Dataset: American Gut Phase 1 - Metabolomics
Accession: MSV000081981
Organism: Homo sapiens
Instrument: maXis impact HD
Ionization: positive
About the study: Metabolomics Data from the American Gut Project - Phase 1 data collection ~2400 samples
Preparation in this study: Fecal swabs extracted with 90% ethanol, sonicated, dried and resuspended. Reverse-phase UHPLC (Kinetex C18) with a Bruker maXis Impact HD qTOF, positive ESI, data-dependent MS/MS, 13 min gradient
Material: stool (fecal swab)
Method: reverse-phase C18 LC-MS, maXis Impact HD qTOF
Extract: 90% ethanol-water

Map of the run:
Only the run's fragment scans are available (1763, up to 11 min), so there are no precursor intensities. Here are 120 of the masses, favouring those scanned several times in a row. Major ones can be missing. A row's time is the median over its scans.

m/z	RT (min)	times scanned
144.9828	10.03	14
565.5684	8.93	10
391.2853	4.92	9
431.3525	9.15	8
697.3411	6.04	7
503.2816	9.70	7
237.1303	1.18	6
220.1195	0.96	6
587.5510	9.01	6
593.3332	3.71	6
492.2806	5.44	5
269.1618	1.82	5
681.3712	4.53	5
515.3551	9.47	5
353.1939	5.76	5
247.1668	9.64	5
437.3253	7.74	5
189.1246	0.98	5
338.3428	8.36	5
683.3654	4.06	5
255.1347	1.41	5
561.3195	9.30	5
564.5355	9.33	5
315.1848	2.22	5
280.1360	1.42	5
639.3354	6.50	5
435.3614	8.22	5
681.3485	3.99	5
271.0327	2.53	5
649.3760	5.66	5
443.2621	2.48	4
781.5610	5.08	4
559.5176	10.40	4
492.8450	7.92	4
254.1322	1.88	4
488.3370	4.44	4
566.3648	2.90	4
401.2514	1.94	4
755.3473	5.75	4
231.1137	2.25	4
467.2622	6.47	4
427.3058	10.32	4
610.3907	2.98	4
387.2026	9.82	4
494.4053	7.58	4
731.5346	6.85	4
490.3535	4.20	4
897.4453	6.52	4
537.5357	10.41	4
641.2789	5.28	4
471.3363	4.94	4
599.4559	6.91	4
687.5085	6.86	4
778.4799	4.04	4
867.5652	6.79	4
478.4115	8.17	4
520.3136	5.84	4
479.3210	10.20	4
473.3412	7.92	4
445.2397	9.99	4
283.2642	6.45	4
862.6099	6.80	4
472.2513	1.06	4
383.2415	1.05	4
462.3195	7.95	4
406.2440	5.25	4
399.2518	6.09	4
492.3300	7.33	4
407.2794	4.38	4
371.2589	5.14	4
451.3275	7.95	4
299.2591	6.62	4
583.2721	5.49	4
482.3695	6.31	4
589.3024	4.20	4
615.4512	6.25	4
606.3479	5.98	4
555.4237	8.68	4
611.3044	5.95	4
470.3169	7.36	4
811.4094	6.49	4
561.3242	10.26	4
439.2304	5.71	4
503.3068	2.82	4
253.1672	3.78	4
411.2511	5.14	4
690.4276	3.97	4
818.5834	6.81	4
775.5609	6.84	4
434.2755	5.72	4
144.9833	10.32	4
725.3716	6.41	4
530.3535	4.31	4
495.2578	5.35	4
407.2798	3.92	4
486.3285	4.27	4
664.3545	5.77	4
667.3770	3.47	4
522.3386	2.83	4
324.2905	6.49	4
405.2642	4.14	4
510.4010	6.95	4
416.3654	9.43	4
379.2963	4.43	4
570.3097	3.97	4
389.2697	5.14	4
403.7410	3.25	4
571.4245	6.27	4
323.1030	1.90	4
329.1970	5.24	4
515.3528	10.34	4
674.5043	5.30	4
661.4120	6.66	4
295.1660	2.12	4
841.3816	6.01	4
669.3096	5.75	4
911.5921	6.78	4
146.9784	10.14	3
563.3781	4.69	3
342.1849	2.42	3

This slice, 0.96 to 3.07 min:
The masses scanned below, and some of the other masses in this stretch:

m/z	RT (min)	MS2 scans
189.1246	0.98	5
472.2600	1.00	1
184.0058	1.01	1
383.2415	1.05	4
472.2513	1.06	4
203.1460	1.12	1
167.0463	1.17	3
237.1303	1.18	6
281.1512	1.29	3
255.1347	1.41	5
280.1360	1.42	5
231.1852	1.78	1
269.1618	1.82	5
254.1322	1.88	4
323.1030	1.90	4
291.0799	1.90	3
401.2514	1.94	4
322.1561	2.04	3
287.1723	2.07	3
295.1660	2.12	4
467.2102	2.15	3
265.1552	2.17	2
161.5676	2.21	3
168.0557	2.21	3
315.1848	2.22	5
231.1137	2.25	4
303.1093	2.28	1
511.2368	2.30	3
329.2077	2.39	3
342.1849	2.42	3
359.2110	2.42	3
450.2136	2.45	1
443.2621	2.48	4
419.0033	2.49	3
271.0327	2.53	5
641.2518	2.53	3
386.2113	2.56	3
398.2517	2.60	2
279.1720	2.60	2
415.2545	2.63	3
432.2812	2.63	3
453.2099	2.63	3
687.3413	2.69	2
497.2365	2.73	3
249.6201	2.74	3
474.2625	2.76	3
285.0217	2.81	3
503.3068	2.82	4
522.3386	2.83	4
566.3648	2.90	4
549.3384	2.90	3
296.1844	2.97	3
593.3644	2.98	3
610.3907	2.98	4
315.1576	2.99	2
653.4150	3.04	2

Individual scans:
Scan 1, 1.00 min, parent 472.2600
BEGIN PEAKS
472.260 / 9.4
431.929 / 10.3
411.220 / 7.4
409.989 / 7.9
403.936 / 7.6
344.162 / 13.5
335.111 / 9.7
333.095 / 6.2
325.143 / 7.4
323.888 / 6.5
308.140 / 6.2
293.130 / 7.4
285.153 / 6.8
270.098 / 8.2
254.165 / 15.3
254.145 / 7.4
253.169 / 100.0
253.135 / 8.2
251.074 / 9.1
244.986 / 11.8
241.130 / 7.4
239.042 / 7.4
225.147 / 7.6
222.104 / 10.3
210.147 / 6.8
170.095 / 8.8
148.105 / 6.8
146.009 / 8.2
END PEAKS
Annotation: Ion formula probably C29H34N3O3+.
Fragment ions:
- m/z 472.260 C29H34N3O3+ precursor
- m/z 344.162 C23H22NO2+
- m/z 308.140 C18H18N3O2+
- m/z 293.130 C23H17+
- m/z 254.165 C16H20N3+
- m/z 253.169 C17H21N2+
- m/z 222.104 C16H14O+•

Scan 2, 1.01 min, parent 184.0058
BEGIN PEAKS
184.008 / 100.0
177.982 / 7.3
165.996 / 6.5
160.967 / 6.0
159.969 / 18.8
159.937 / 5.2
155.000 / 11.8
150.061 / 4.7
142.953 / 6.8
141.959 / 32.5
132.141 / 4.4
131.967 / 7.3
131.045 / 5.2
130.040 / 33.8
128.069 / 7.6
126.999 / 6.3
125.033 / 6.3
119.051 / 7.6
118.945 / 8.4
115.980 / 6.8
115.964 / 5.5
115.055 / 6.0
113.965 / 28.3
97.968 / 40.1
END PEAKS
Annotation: Likely inorganic or metal-containing ion. This scan alone may not settle the call.

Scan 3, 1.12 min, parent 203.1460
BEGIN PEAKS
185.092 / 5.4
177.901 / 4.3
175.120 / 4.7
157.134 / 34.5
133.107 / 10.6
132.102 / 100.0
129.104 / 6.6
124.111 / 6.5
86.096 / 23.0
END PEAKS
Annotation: No formula scored well. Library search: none.

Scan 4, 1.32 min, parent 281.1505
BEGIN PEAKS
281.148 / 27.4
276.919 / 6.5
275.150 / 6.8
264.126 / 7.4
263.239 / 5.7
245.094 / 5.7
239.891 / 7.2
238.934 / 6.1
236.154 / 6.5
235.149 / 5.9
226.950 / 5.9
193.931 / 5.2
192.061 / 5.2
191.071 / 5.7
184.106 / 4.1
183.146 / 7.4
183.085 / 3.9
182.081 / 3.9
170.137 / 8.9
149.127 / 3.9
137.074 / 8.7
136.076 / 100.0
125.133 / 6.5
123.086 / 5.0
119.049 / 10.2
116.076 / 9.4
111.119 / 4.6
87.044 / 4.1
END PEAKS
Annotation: C14H21N2O4+; most likely C14H20N2O4 as [M+H]+. No structure assigned. Class: Carboxylic acids and derivatives.
Fragment ions:
- m/z 281.148 C14H21N2O4+ precursor
- m/z 191.071 C11H11O3+ loss of C3H10N2O
- m/z 136.076 C8H10NO+
- m/z 125.133 C9H17+
- m/z 119.049 C8H7O+
- m/z 87.044 C4H7O2+

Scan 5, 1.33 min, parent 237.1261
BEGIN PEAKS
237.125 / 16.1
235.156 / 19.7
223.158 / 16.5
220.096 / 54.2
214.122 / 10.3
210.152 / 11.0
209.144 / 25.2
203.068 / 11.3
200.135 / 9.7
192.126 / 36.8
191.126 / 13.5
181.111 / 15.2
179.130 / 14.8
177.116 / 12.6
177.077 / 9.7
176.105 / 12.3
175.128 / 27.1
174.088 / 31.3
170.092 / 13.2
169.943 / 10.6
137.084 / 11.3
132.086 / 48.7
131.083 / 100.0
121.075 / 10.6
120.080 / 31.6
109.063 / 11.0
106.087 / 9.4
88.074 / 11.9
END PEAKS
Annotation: Fragments with one fitting formula: 106.087 C4H12NO2+. No formula scored well. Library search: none.

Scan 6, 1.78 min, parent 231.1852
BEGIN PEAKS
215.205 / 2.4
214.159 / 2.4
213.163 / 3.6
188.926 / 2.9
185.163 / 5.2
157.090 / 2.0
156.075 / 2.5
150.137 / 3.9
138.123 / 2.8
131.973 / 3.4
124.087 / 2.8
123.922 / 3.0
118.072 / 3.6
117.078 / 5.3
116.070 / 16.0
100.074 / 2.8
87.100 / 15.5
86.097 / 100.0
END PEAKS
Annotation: Ion formula probably C15H23N2+.
Fragment ions:
- m/z 86.097 C5H12N+
Possible structures (probability):
- CCC(C)N(C)C1=CC=CC2=CC=CC(N)C21 as [M+H]+, p=9%
- Trimecaine, CCN(CC)CC(=O)Nc1c(C)cc(C)cc1C as [M+H-H2O]+, p=6%
- none of these, p=85%

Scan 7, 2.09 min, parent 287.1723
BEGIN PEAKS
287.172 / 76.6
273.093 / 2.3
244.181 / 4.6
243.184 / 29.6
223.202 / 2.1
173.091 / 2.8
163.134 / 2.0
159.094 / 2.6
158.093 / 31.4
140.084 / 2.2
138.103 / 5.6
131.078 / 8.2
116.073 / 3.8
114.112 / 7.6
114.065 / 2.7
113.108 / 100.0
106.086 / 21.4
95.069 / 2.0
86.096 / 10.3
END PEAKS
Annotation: Fragments with one fitting formula: 106.086 C4H12NO2+, 86.096 C5H12N+. No formula scored well. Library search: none.

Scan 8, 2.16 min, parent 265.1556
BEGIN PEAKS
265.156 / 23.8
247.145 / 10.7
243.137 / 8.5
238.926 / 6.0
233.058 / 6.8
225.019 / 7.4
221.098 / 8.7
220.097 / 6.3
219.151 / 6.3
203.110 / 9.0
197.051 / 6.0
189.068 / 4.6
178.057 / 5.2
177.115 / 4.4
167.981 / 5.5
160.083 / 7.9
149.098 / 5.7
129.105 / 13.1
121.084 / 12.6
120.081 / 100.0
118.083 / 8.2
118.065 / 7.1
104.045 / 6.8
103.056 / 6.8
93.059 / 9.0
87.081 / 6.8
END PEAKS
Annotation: C14H21N2O3+; most likely C14H20N2O3 as [M+H]+. No structure assigned. Class: Carboxylic acids and derivatives.
Fragment ions:
- m/z 265.156 C14H21N2O3+ precursor
- m/z 220.097 C12H14NO3+ loss of C2H7N
- m/z 120.081 C8H10N+
- m/z 118.065 C8H8N+
- m/z 87.081 C5H11O+

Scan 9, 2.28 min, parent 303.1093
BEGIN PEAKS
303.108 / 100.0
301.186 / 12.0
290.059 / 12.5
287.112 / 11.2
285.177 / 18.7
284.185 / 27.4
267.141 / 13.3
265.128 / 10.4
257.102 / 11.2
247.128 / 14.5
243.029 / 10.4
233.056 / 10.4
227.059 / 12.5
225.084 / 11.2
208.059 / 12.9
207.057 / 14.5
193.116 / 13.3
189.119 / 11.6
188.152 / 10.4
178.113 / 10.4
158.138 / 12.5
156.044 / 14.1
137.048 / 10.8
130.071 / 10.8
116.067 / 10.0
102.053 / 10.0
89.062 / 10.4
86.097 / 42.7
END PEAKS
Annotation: Fragments with one fitting formula: 86.097 C5H12N+. No formula scored well. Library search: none.

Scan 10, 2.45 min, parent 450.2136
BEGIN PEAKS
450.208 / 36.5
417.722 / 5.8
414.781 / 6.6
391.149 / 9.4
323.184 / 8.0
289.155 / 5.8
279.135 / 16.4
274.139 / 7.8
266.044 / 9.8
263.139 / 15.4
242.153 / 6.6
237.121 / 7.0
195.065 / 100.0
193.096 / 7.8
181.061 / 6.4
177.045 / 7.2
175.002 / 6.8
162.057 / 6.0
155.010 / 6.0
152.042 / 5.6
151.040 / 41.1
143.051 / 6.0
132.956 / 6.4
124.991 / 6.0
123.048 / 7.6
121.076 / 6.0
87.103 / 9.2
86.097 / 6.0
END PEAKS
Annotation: C23H32NO8+; most likely C23H32NO8 as [M]+. No structure assigned. This scan alone may not settle the call.
Fragment ions:
- m/z 450.208 C23H32NO8+ precursor
- m/z 323.184 C18H27O5+
- m/z 242.153 C16H20NO+
- m/z 195.065 C10H11O4+
Possible structures for C23H32NO8 [M]+ (probability):
- COc1cc(C(O)C(CO)Oc2ccc(C(=O)OCC[N+](C)(C)C)cc2OC)ccc1O (in silico), p=14%
- none of these, p=86%

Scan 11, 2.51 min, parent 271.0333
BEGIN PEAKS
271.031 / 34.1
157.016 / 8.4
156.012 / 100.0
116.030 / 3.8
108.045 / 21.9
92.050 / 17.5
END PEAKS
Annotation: Putatively sulfamethizole (C9H10N4O2S2, [M+H]+): Cc1nnc(NS(=O)(=O)c2ccc(N)cc2)s1 Stereochemistry is not determined. Class: Benzenoids / Benzene and substituted derivatives.
Fragment ions:
- m/z 271.031 C9H11N4O2S2+ precursor
- m/z 108.045 C6H6NO+

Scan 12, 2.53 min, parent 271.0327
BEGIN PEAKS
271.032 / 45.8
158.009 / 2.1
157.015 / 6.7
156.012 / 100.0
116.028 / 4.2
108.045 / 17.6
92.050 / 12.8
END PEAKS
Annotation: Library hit: sulfamethizole; C9H10N4O2S2; [M+H]+; Nc1ccc(S(=O)(=O)Nc2nnc(C)s2)cc1. No standard was run, so an isomer is possible. Compound class: Benzene and substituted derivatives.
Fragment ions:
- m/z 271.032 C9H11N4O2S2+ precursor
- m/z 158.009 C6H8NS2+
- m/z 156.012 C6H6NO2S+ (piece *S(=O)(=O)c1ccc(N)cc1)
- m/z 116.028 C3H6N3S+
- m/z 92.050 C6H6N+ (piece *c1ccc(N)cc1)

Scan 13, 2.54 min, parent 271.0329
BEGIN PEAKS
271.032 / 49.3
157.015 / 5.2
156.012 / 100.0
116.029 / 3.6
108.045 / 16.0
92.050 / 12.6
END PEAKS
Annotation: Putatively sulfamethizole (C9H10N4O2S2, [M+H]+): Cc1nnc(NS(=O)(=O)c2ccc(N)cc2)s1 No standard was run, so an isomer is possible. Class: Benzenoids / Benzene and substituted derivatives.
Fragment ions:
- m/z 271.032 C9H11N4O2S2+ precursor
- m/z 108.045 C6H6NO+
- m/z 92.050 C6H6N+ (piece *c1ccc(N)cc1)

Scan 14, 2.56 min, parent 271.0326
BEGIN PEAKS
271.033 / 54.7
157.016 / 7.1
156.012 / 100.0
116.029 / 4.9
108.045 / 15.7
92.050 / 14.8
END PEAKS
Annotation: Level 2: sulfamethizole | C9H10N4O2S2 | [M+H]+ | Cc1nnc(NS(=O)(=O)c2ccc(N)cc2)s1 Isomers are not excluded. (Benzenoids > Benzene and substituted derivatives).
Fragment ions:
- m/z 271.033 C9H11N4O2S2+ precursor
- m/z 92.050 C6H6N+ (piece *c1ccc(N)cc1)

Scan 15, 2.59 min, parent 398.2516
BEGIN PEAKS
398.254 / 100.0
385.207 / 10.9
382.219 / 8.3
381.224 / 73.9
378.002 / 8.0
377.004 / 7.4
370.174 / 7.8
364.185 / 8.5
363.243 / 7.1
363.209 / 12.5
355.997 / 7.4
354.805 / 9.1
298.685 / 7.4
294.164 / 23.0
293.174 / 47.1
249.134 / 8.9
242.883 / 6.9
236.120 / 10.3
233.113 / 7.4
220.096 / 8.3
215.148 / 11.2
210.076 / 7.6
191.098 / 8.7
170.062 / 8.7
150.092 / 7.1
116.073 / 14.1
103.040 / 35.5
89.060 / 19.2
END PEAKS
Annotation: Neutral losses: NH3 to 381.224. Fragments with one fitting formula: 150.092 C9H12NO+, 89.060 C4H9O2+. No formula scored well. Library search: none.

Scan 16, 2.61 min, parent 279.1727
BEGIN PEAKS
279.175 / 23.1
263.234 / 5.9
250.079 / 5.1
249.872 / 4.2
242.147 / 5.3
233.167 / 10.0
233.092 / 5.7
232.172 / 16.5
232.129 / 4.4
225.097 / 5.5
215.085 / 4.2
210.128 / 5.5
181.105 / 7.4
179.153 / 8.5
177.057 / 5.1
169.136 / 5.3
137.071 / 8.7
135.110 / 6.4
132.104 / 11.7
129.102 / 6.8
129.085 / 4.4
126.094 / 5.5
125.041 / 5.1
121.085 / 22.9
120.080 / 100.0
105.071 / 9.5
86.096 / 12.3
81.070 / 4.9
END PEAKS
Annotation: Fragments with one fitting formula: 86.096 C5H12N+. Ranked ion formulas (unconfirmed): C12H27N2O3S+ 0.45. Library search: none.

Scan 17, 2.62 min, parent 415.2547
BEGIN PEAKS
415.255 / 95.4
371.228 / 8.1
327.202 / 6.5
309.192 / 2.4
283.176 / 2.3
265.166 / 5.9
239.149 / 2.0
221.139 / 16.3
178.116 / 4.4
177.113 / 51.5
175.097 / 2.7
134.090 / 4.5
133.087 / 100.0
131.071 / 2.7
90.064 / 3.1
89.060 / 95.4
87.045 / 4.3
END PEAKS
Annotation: Neutral formula C18H38O10 ([M+H]+); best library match Nonaethylene glycol, SMILES C(COCCOCCOCCOCCO)OCCOCCOCCOCCO. No standard was run, so an isomer is possible. Belongs to Organic oxygen compounds / Organooxygen compounds.
Fragment ions:
- m/z 415.255 C18H39O10+ precursor
- m/z 371.228 C16H35O9+ loss of C2H4O
- m/z 327.202 C14H31O8+ (piece *OCCOCCOCCOCCOCCOCCOCCO)
- m/z 309.192 C14H29O7+ (piece *CCOCCOCCOCCOCCOCCOCCO)
- m/z 283.176 C12H27O7+ (piece *OCCOCCOCCOCCOCCOCCO)
- m/z 239.149 C10H23O6+ (piece *OCCOCCOCCOCCOCCO)
- m/z 221.139 C10H21O5+ (piece *CCOCCOCCOCCOCCO)
- m/z 175.097 C8H15O4+
- m/z 89.060 C4H9O2+ (piece *CCOCCO)
- m/z 87.045 C4H7O2+

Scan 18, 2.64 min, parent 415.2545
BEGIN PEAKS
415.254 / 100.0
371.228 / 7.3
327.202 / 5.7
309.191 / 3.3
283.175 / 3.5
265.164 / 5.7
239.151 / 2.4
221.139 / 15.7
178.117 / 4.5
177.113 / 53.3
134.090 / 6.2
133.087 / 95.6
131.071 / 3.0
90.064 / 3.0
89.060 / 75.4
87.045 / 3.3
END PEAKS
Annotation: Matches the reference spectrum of Nonaethylene glycol. Formula C18H38O10, ion [M+H]+, structure OCCOCCOCCOCCOCCOCCOCCOCCOCCO. Regioisomers cannot be ruled out by MS2. (Organic oxygen compounds / Organooxygen compounds).
Fragment ions:
- m/z 415.254 C18H39O10+ precursor
- m/z 371.228 C16H35O9+ loss of C2H4O
- m/z 327.202 C14H31O8+ (piece *OCCOCCOCCOCCOCCOCCOCCO)
- m/z 309.191 C14H29O7+ (piece *CCOCCOCCOCCOCCOCCOCCO)
- m/z 283.175 C12H27O7+ (piece *OCCOCCOCCOCCOCCOCCO)
- m/z 265.164 C12H25O6+ (piece *CCOCCOCCOCCOCCOCCO)
- m/z 221.139 C10H21O5+ (piece *CCOCCOCCOCCOCCO)
- m/z 89.060 C4H9O2+ (piece *CCOCCO)
- m/z 87.045 C4H7O2+

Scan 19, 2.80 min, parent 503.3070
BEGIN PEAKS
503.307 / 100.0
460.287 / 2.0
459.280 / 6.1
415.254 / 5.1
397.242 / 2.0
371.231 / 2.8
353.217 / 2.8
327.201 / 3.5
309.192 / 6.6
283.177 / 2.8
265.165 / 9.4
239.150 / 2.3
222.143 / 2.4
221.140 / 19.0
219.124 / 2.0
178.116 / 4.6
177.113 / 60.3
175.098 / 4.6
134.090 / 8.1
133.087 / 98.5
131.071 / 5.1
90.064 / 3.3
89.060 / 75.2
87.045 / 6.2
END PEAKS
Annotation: undecaethylene glycol, C22H46O12, [M+H]+, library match (level 2). SMILES OCCOCCOCCOCCOCCOCCOCCOCCOCCOCCOCCO. Class: Organooxygen compounds.
Fragment ions:
- m/z 503.307 C22H47O12+ precursor
- m/z 459.280 C20H43O11+ loss of C2H4O
- m/z 327.201 C14H31O8+ (piece *OCCOCCOCCOCCOCCOCCOCCO)
- m/z 265.165 C12H25O6+ (piece *CCOCCOCCOCCOCCOCCO)
- m/z 89.060 C4H9O2+ (piece *CCOCCO)

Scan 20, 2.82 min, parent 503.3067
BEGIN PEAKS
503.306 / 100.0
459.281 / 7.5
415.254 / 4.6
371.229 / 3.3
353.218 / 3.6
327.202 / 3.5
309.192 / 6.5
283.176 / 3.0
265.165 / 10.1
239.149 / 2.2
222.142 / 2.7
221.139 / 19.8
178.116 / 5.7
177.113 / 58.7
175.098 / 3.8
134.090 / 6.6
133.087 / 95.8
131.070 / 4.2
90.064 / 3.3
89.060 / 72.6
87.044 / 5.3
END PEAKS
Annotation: Neutral formula C22H46O12 ([M+H]+); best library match undecaethylene glycol, SMILES C(CO)OCCOCCOCCOCCOCCOCCOCCOCCOCCOCCO. Compound class: Organic oxygen compounds > Organooxygen compounds.
Fragment ions:
- m/z 503.306 C22H47O12+ precursor
- m/z 459.281 C20H43O11+ loss of C2H4O
- m/z 327.202 C14H31O8+ (piece *OCCOCCOCCOCCOCCOCCOCCO)
- m/z 283.176 C12H27O7+ (piece *OCCOCCOCCOCCOCCOCCO)
- m/z 265.165 C12H25O6+ (piece *CCOCCOCCOCCOCCOCCO)
- m/z 239.149 C10H23O6+ (piece *OCCOCCOCCOCCOCCO)
- m/z 221.139 C10H21O5+ (piece *CCOCCOCCOCCOCCO)
- m/z 131.070 C6H11O3+
- m/z 89.060 C4H9O2+ (piece *CCOCCO)
- m/z 87.044 C4H7O2+

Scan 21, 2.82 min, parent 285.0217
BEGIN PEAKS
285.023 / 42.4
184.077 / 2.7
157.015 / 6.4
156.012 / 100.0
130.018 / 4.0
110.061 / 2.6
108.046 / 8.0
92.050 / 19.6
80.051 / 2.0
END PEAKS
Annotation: C10H9ClN4O2S, [M+H]+: Sulfachloropyridazine or an isomer (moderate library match). Nc1ccc(S(=O)(=O)Nc2ccc(Cl)nn2)cc1 Ambiguous: Sulfaclozine (Nc1ccc(S(=O)(=O)Nc2cncc(Cl)n2)cc1) fits too. Compound class: Benzene and substituted derivatives.
Fragment ions:
- m/z 285.023 C10H10ClN4O2S+ precursor
- m/z 156.012 C6H6NO2S+
- m/z 110.061 C6H8NO+
- m/z 92.050 C6H6N+

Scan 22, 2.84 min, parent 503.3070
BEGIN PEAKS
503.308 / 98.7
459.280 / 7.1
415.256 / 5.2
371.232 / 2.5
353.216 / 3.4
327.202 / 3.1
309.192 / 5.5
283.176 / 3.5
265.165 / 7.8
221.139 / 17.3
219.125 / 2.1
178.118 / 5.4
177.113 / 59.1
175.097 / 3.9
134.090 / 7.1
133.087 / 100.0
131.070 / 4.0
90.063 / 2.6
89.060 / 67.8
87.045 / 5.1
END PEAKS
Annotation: C22H46O12, seen as [M+H]+. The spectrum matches undecaethylene glycol, OCCOCCOCCOCCOCCOCCOCCOCCOCCOCCOCCO (MSI level 2). Belongs to Organic oxygen compounds / Organooxygen compounds.
Fragment ions:
- m/z 503.308 C22H47O12+ precursor
- m/z 327.202 C14H31O8+ (piece *OCCOCCOCCOCCOCCOCCOCCO)
- m/z 265.165 C12H25O6+ (piece *CCOCCOCCOCCOCCOCCO)
- m/z 221.139 C10H21O5+ (piece *CCOCCOCCOCCOCCO)
- m/z 131.070 C6H11O3+
- m/z 89.060 C4H9O2+ (piece *CCOCCO)
- m/z 87.045 C4H7O2+

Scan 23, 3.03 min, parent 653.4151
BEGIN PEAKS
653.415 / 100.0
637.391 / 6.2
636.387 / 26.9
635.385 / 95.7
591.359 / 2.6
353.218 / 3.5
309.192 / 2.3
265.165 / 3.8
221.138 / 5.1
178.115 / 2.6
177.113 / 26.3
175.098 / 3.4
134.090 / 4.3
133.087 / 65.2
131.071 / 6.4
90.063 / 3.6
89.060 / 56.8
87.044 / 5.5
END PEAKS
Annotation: Ion C33H62N2NaO7S+; neutral C33H62N2O7S, RDBE 4; structure open.
Fragment ions:
- m/z 653.415 C33H62N2NaO7S+ precursor
- m/z 131.071 C6H11O3+
- m/z 87.044 C4H7O2+

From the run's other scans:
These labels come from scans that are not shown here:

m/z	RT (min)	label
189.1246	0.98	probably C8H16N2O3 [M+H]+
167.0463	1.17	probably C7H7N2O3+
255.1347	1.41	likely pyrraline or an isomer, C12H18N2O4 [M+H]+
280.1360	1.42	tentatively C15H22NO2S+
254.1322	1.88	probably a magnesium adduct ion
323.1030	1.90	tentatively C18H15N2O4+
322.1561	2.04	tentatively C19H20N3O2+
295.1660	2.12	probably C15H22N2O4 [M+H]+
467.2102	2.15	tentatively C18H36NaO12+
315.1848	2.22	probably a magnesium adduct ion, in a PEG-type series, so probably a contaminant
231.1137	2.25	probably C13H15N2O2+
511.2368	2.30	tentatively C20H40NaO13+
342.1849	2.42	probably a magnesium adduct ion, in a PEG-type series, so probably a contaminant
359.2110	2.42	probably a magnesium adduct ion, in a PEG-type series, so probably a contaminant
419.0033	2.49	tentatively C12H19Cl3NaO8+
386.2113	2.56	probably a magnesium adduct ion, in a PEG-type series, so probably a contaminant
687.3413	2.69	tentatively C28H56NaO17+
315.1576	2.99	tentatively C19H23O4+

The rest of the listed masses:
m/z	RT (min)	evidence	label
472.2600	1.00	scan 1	tentatively C29H34N3O3+
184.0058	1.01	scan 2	probably an inorganic or metal-containing ion
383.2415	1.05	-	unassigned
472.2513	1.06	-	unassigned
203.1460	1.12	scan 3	unassigned
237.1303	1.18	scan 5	unassigned
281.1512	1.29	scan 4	probably C14H20N2O4 [M+H]+
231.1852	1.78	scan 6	tentatively C15H23N2+
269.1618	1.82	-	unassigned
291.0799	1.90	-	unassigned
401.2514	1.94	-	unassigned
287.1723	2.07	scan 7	unassigned
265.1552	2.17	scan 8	probably C14H20N2O3 [M+H]+
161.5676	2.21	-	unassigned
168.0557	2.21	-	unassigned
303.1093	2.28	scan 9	unassigned
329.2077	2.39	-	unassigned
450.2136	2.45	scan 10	probably C23H32NO8 [M]+
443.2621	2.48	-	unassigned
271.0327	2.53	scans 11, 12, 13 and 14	putatively sulfamethizole, C9H10N4O2S2 [M+H]+, often an added standard
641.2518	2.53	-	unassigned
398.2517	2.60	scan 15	unassigned
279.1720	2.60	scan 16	unassigned
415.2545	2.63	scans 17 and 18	putatively Nonaethylene glycol, C18H38O10 [M+H]+, usually a lab contaminant
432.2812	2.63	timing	probably [M+NH4]+ of the molecule that gives 415.2545 (putatively Nonaethylene glycol), usually a lab contaminant
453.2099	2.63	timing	probably [M+K]+ of the molecule that gives 415.2545 (putatively Nonaethylene glycol), usually a lab contaminant
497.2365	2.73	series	likely an ethoxylated polymer, in a series with steps of C2H4O
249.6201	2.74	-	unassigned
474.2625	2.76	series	likely an ethoxylated polymer, in a series with steps of C2H4O
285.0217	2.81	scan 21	tentatively Sulfachloropyridazine or an isomer, C10H9ClN4O2S [M+H]+, often an added standard
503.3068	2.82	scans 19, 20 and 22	putatively undecaethylene glycol, C22H46O12 [M+H]+, usually a lab contaminant
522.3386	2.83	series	likely an ethoxylated polymer, in a series with steps of C2H4O
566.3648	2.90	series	likely an ethoxylated polymer, in a series with steps of C2H4O
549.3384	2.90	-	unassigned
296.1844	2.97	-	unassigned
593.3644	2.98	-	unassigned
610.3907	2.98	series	likely an ethoxylated polymer, in a series with steps of C2H4O
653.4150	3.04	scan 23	C33H62N2NaO7S+

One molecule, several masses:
- At 2.63 min, 3 masses probably come from one molecule, putatively Nonaethylene glycol (C18H38O10), usually a lab contaminant: 415.2545 [M+H]+, 432.2812 [M+NH4]+ and 453.2099 [M+K]+.